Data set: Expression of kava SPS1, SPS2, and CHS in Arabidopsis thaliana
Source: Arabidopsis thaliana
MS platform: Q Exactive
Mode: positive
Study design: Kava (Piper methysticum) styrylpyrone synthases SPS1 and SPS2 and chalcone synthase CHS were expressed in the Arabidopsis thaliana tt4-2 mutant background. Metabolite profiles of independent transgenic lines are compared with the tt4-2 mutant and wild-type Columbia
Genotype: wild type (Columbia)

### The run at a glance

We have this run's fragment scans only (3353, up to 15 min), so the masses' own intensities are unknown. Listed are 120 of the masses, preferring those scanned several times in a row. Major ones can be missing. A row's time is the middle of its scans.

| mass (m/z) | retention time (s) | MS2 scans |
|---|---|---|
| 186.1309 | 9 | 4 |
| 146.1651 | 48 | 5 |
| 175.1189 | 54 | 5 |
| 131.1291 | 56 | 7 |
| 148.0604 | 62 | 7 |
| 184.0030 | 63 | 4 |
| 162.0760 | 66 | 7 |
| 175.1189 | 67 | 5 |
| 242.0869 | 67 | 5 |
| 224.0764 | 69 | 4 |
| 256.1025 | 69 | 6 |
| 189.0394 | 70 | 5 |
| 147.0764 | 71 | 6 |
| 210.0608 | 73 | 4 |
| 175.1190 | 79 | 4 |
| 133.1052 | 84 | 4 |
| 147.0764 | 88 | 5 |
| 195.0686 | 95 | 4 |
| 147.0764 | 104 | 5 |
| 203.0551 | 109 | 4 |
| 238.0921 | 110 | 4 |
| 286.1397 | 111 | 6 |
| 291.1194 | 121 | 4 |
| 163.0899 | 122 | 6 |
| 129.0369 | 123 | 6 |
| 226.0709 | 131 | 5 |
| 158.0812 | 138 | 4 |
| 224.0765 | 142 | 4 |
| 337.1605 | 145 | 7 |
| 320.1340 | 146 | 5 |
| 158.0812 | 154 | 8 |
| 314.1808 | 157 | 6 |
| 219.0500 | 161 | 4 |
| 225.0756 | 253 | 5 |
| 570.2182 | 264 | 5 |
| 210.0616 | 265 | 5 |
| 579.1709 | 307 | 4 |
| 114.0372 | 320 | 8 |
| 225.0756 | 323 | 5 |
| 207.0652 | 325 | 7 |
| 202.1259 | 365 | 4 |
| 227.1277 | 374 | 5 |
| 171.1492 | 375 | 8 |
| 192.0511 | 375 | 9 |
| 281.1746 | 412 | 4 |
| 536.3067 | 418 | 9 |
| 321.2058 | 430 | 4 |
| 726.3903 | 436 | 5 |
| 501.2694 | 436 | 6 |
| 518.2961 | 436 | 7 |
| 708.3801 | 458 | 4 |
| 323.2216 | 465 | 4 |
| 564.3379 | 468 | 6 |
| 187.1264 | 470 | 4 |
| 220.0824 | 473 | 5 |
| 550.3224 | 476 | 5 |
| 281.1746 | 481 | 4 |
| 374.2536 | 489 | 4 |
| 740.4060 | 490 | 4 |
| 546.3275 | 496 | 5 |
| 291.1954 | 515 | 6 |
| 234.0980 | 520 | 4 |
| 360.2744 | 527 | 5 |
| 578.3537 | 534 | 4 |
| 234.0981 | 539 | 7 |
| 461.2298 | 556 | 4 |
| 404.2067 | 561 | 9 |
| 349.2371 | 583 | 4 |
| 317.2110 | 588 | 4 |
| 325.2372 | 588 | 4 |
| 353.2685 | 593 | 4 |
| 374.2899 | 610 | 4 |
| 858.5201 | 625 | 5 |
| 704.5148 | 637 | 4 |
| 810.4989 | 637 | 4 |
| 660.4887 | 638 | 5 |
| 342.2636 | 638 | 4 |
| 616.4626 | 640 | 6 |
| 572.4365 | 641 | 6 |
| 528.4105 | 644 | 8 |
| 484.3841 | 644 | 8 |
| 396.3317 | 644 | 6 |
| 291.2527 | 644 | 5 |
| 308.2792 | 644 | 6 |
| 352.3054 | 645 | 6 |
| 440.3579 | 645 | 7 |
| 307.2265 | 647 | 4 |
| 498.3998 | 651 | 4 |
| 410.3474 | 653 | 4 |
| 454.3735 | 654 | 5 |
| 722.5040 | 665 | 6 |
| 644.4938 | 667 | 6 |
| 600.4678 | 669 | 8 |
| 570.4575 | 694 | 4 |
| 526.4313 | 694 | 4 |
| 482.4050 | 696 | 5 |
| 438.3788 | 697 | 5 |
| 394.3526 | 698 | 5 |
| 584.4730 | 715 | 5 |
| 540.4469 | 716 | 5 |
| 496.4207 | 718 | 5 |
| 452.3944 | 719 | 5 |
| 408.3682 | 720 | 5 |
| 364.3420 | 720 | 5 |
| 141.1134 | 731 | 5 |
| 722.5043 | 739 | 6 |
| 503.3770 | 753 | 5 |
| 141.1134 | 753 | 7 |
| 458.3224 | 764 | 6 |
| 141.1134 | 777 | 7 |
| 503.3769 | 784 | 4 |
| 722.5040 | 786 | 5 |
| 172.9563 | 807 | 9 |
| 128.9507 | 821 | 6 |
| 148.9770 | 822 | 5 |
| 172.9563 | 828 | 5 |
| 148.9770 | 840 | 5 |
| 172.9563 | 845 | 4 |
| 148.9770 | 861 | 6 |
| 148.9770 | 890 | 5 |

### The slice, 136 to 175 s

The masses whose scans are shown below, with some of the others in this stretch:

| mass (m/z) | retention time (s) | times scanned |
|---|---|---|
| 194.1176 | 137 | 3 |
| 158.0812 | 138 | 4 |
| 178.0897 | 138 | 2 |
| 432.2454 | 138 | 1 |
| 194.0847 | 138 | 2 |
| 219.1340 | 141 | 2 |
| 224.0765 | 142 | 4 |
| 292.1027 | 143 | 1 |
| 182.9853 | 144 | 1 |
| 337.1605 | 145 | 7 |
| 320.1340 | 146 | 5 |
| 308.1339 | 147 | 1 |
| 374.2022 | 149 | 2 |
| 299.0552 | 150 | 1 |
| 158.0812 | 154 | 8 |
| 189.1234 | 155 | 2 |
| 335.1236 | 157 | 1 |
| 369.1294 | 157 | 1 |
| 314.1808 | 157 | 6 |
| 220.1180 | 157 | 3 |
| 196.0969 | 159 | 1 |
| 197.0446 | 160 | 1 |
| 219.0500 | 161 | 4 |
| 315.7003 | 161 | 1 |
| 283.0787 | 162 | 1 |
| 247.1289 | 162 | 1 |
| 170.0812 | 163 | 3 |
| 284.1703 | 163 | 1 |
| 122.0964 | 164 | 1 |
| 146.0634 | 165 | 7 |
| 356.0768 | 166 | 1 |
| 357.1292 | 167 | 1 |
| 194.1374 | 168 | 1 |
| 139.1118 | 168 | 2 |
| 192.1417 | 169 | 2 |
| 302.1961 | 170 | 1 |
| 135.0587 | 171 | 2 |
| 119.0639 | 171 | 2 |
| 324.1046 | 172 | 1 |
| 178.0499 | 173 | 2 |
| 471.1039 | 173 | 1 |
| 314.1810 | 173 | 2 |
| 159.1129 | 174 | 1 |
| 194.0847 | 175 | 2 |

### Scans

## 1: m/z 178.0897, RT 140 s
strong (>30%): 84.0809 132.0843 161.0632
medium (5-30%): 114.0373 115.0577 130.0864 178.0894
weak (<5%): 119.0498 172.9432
C7H16NO2S+; most likely C7H15NO2S as [M+H]+. No structure assigned.
Chance of each structure for C7H15NO2S [M+H]+:
Dihomomethionine, CSCCCCC(N)C(=O)O: 0.19
not listed: 0.81

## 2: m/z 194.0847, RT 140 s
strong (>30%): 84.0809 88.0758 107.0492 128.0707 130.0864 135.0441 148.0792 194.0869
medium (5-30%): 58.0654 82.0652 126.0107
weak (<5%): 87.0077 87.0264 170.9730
Precursor loses CH2O2 to 148.0792. C7H16NO3S+; most likely C7H15NO3S as [M+H]+. No structure assigned.
Chance of each structure for C7H15NO3S [M+H]+:
2-(2-hydroxyethylamino)-4-methylsulfanylbutanoic acid, CSCCC(NCCO)C(=O)O: 0.15
CC(O)CNC(CCS)C(=O)O: 0.15
CC(CO)NC(CCS)C(=O)O: 0.08
not listed: 0.62

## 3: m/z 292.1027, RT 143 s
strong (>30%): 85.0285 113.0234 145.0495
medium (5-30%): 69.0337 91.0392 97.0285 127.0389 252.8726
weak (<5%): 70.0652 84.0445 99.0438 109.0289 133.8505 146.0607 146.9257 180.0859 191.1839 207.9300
Ion formula C11H18NO8+; adduct and structure open.

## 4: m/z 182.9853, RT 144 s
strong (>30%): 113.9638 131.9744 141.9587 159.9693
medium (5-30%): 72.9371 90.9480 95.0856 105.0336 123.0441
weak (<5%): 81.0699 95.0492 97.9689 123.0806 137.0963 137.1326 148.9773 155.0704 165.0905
Likely inorganic or metal-containing ion.

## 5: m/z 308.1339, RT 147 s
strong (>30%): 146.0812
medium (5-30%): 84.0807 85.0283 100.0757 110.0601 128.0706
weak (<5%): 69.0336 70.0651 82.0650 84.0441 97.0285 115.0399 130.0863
Ion formula C12H22NO8+; adduct and structure open.

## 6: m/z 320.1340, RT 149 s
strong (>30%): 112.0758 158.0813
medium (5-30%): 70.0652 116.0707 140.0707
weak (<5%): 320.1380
Ion formula C13H22NO8+; adduct and structure open.

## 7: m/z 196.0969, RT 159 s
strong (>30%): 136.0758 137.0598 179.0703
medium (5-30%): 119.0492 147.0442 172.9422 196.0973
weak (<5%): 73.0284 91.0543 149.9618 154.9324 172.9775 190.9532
Neutral formula C10H13NO3 ([M+H]+); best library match Tyrosine methyl ester, SMILES COC(=O)C(N)Cc1ccc(O)cc1.

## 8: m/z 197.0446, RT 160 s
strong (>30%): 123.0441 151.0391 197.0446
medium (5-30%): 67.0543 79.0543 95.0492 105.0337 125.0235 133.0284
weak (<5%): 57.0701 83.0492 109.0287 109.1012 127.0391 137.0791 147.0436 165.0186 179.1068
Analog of Hydroxyphenyllactic acid (O=C(O)C(O)Cc1ccc(O)cc1); mass difference +13.9793, +O -H2. 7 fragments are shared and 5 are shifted. Formula C9H8O5, [M+H]+. The scaffold is a hypothesis.

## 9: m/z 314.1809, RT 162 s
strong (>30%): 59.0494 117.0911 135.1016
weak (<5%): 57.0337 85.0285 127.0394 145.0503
C12H28NO8+; most likely C12H24O8 as [M+NH4]+. No structure assigned.

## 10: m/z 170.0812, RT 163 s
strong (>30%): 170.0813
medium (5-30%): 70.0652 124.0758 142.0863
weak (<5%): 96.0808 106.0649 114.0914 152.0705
Ion formula C8H12NO3+; adduct and structure open.
Chance of each structure for C8H11NO3 [M+H]+:
CC1OC(=O)C2CCCN2C1=O: 0.13
not listed: 0.87

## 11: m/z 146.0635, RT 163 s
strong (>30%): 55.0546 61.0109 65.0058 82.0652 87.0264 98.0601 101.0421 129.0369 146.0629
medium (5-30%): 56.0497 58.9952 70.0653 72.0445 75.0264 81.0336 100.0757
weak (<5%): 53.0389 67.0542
Ion formula C6H12NOS+; adduct and structure open.

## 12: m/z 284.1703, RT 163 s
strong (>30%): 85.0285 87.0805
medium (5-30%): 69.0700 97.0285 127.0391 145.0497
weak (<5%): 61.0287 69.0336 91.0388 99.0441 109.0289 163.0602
C11H26NO7+; most likely C11H22O7 as [M+NH4]+. No structure assigned.

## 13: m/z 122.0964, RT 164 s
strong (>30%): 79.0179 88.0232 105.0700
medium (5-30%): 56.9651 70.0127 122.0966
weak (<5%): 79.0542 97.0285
Ion formula C8H12N+; adduct and structure open.

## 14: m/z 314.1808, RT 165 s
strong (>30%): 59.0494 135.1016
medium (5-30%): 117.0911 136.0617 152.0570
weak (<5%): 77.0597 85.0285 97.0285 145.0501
C12H28NO8+; most likely C12H24O8 as [M+NH4]+. No structure assigned.

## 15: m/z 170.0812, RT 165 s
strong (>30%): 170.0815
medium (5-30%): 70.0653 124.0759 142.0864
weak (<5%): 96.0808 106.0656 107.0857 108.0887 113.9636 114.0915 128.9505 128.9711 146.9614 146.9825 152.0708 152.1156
Ion formula C8H12NO3+; adduct and structure open.
Chance of each structure for C8H11NO3 [M+H]+:
CC1OC(=O)C2CCCN2C1=O: 0.13
not listed: 0.87

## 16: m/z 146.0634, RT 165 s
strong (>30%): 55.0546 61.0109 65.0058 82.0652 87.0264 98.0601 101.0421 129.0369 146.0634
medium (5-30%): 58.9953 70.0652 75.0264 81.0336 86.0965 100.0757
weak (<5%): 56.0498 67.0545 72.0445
Ion formula C6H12NOS+; adduct and structure open.

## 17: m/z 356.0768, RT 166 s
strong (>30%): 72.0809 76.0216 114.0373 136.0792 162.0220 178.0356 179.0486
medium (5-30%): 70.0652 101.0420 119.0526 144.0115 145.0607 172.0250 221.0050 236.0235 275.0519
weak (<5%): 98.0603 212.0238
C11H22N3O4S3+; most likely C11H21N3O4S3 as [M+H]+. No structure assigned.
Chance of each structure for C11H21N3O4S3 [M+H]+:
Sulforaphane-cysteine-glycine, C[S+]([O-])CCCCN=C(S)SCC(N)C(=O)NCC(=O)O: 0.44
not listed: 0.56

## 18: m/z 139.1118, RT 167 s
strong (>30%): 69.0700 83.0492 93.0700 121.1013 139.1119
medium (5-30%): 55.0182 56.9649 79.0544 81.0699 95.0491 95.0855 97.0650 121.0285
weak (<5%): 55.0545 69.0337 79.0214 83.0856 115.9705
Ion formula C9H15O+; adduct and structure open.

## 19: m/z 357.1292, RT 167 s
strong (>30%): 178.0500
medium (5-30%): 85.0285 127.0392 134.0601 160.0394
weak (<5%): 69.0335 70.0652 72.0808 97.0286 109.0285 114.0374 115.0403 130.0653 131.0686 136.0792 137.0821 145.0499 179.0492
Tentatively 6-beta-Glucosyloxy-indole-3-carboxylic acid, O=C(O)c1c[nH]c2cc(OC3OC(CO)C(O)C(O)C3O)ccc12 or a related isomer (C15H17NO8, [M+NH4]+).
Chance of each structure for C15H17NO8 [M+NH4]+:
6-beta-Glucosyloxy-indole-3-carboxylic acid, O=C(O)c1c[nH]c2cc(OC3OC(CO)C(O)C(O)C3O)ccc12: 0.16
Indole + 1O, 1carboxy, O-Hex, O=C(OC1OC(CO)C(O)C(O)C1O)c1c[nH]c2cc(O)ccc12: 0.03
O=C(O)c1[nH]c2ccccc2c1OC1OC(CO)C(O)C(O)C1O: 0.03
not listed: 0.78

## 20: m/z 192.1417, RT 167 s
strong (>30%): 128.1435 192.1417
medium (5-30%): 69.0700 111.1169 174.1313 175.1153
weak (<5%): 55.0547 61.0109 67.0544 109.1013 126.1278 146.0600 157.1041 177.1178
C9H22NOS+; most likely C9H21NOS as [M+H]+. No structure assigned.
Chance of each structure for C9H21NOS [M+H]+:
8-aminooctyl-methyl-oxidosulfanium, C[S+]([O-])CCCCCCCCN: 0.48
not listed: 0.52

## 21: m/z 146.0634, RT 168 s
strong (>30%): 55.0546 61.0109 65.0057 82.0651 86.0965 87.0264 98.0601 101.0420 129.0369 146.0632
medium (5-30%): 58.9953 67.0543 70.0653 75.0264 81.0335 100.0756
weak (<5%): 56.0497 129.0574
Ion formula C6H12NOS+; adduct and structure open.

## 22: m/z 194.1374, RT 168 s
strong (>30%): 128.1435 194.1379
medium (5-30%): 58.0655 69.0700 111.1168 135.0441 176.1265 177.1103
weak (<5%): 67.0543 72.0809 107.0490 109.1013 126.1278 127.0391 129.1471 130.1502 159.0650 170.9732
Precursor loses NH3 to 177.1103. Low-mass fragments fit 128.1435 C8H18N+, 58.0655 C3H8N+.

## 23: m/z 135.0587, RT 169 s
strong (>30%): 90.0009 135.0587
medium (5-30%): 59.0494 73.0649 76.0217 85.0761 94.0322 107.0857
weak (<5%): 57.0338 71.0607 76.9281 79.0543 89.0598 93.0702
C4H11N2OS+; most likely C4H10N2OS as [M+H]+. No structure assigned.

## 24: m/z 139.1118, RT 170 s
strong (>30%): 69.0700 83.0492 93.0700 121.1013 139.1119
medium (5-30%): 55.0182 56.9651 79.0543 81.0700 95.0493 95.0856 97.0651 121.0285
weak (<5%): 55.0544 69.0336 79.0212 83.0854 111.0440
Ion formula C9H15O+; adduct and structure open.

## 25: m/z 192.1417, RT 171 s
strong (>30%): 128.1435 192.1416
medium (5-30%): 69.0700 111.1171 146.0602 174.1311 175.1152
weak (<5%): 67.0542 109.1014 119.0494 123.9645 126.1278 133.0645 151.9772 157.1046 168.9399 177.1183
C9H22NOS+; most likely C9H21NOS as [M+H]+. No structure assigned.
Chance of each structure for C9H21NOS [M+H]+:
8-aminooctyl-methyl-oxidosulfanium, C[S+]([O-])CCCCCCCCN: 0.48
not listed: 0.52

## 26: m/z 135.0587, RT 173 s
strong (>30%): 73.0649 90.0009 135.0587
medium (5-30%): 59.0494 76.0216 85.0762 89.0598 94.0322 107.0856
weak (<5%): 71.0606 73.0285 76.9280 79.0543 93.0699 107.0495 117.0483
C4H11N2OS+; most likely C4H10N2OS as [M+H]+. No structure assigned.

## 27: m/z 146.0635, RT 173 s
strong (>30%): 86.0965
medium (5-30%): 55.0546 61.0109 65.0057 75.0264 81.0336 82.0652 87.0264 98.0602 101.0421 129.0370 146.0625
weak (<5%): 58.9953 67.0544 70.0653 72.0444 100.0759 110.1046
Ion formula C6H12NOS+; adduct and structure open.

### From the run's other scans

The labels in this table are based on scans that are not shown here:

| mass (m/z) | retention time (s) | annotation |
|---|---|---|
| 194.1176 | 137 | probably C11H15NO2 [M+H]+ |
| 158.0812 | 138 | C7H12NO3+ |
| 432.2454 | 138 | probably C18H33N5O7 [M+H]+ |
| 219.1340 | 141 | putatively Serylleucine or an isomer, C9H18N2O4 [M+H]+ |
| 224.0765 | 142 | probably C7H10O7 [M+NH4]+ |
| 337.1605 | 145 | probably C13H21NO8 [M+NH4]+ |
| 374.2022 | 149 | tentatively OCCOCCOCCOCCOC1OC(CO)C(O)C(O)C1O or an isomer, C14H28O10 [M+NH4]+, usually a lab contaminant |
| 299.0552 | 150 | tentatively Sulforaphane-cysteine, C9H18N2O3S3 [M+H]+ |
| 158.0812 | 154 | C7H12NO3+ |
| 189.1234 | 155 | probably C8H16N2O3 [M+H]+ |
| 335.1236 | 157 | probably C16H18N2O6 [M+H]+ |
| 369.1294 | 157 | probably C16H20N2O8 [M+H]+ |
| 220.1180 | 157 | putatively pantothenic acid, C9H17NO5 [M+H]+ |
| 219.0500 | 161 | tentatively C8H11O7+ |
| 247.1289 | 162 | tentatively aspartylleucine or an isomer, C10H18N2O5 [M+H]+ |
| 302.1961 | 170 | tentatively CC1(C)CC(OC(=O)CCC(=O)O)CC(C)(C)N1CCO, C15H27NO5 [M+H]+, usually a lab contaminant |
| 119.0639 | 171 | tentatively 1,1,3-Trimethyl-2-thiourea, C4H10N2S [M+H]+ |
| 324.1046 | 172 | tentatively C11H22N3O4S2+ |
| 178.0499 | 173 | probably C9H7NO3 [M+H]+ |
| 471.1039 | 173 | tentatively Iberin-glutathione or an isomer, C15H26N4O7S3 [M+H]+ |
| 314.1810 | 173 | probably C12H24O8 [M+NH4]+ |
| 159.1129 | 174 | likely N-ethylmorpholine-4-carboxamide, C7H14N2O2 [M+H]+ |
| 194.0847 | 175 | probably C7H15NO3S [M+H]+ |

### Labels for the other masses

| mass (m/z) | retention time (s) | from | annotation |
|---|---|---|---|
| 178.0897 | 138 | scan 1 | probably C7H15NO2S [M+H]+ |
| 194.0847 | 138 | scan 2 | probably C7H15NO3S [M+H]+ |
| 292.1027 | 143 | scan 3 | C11H18NO8+ |
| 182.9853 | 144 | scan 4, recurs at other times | probably an inorganic or metal-containing ion (perhaps background, or a peak's tail) |
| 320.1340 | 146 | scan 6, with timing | probably [M+H]+ of the molecule that gives 337.1605 (C13H21NO8) |
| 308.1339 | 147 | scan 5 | C12H22NO8+ |
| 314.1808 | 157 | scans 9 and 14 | probably C12H24O8 [M+NH4]+ |
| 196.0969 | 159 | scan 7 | putatively Tyrosine methyl ester, C10H13NO3 [M+H]+ |
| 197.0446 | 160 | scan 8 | probably C9H8O5 [M+H]+ |
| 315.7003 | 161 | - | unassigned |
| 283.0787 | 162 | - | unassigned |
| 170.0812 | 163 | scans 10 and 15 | C8H12NO3+ |
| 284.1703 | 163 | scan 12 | probably C11H22O7 [M+NH4]+ |
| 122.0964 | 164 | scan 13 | C8H12N+ |
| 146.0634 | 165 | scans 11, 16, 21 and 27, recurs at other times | C6H12NOS+ (perhaps background, or a peak's tail) |
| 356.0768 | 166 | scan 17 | probably C11H21N3O4S3 [M+H]+ |
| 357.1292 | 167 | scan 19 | tentatively 6-beta-Glucosyloxy-indole-3-carboxylic acid or an isomer, C15H17NO8 [M+NH4]+ |
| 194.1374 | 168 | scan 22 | unassigned |
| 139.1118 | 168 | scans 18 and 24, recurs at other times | C9H15O+ (perhaps background, or a peak's tail) |
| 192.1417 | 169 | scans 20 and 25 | probably C9H21NOS [M+H]+ |
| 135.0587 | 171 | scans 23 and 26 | probably C4H10N2OS [M+H]+ |

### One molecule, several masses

- At 145 s, 2 masses probably come from one molecule, C13H21NO8: 337.1605 [M+NH4]+ and 320.1340 [M+H]+.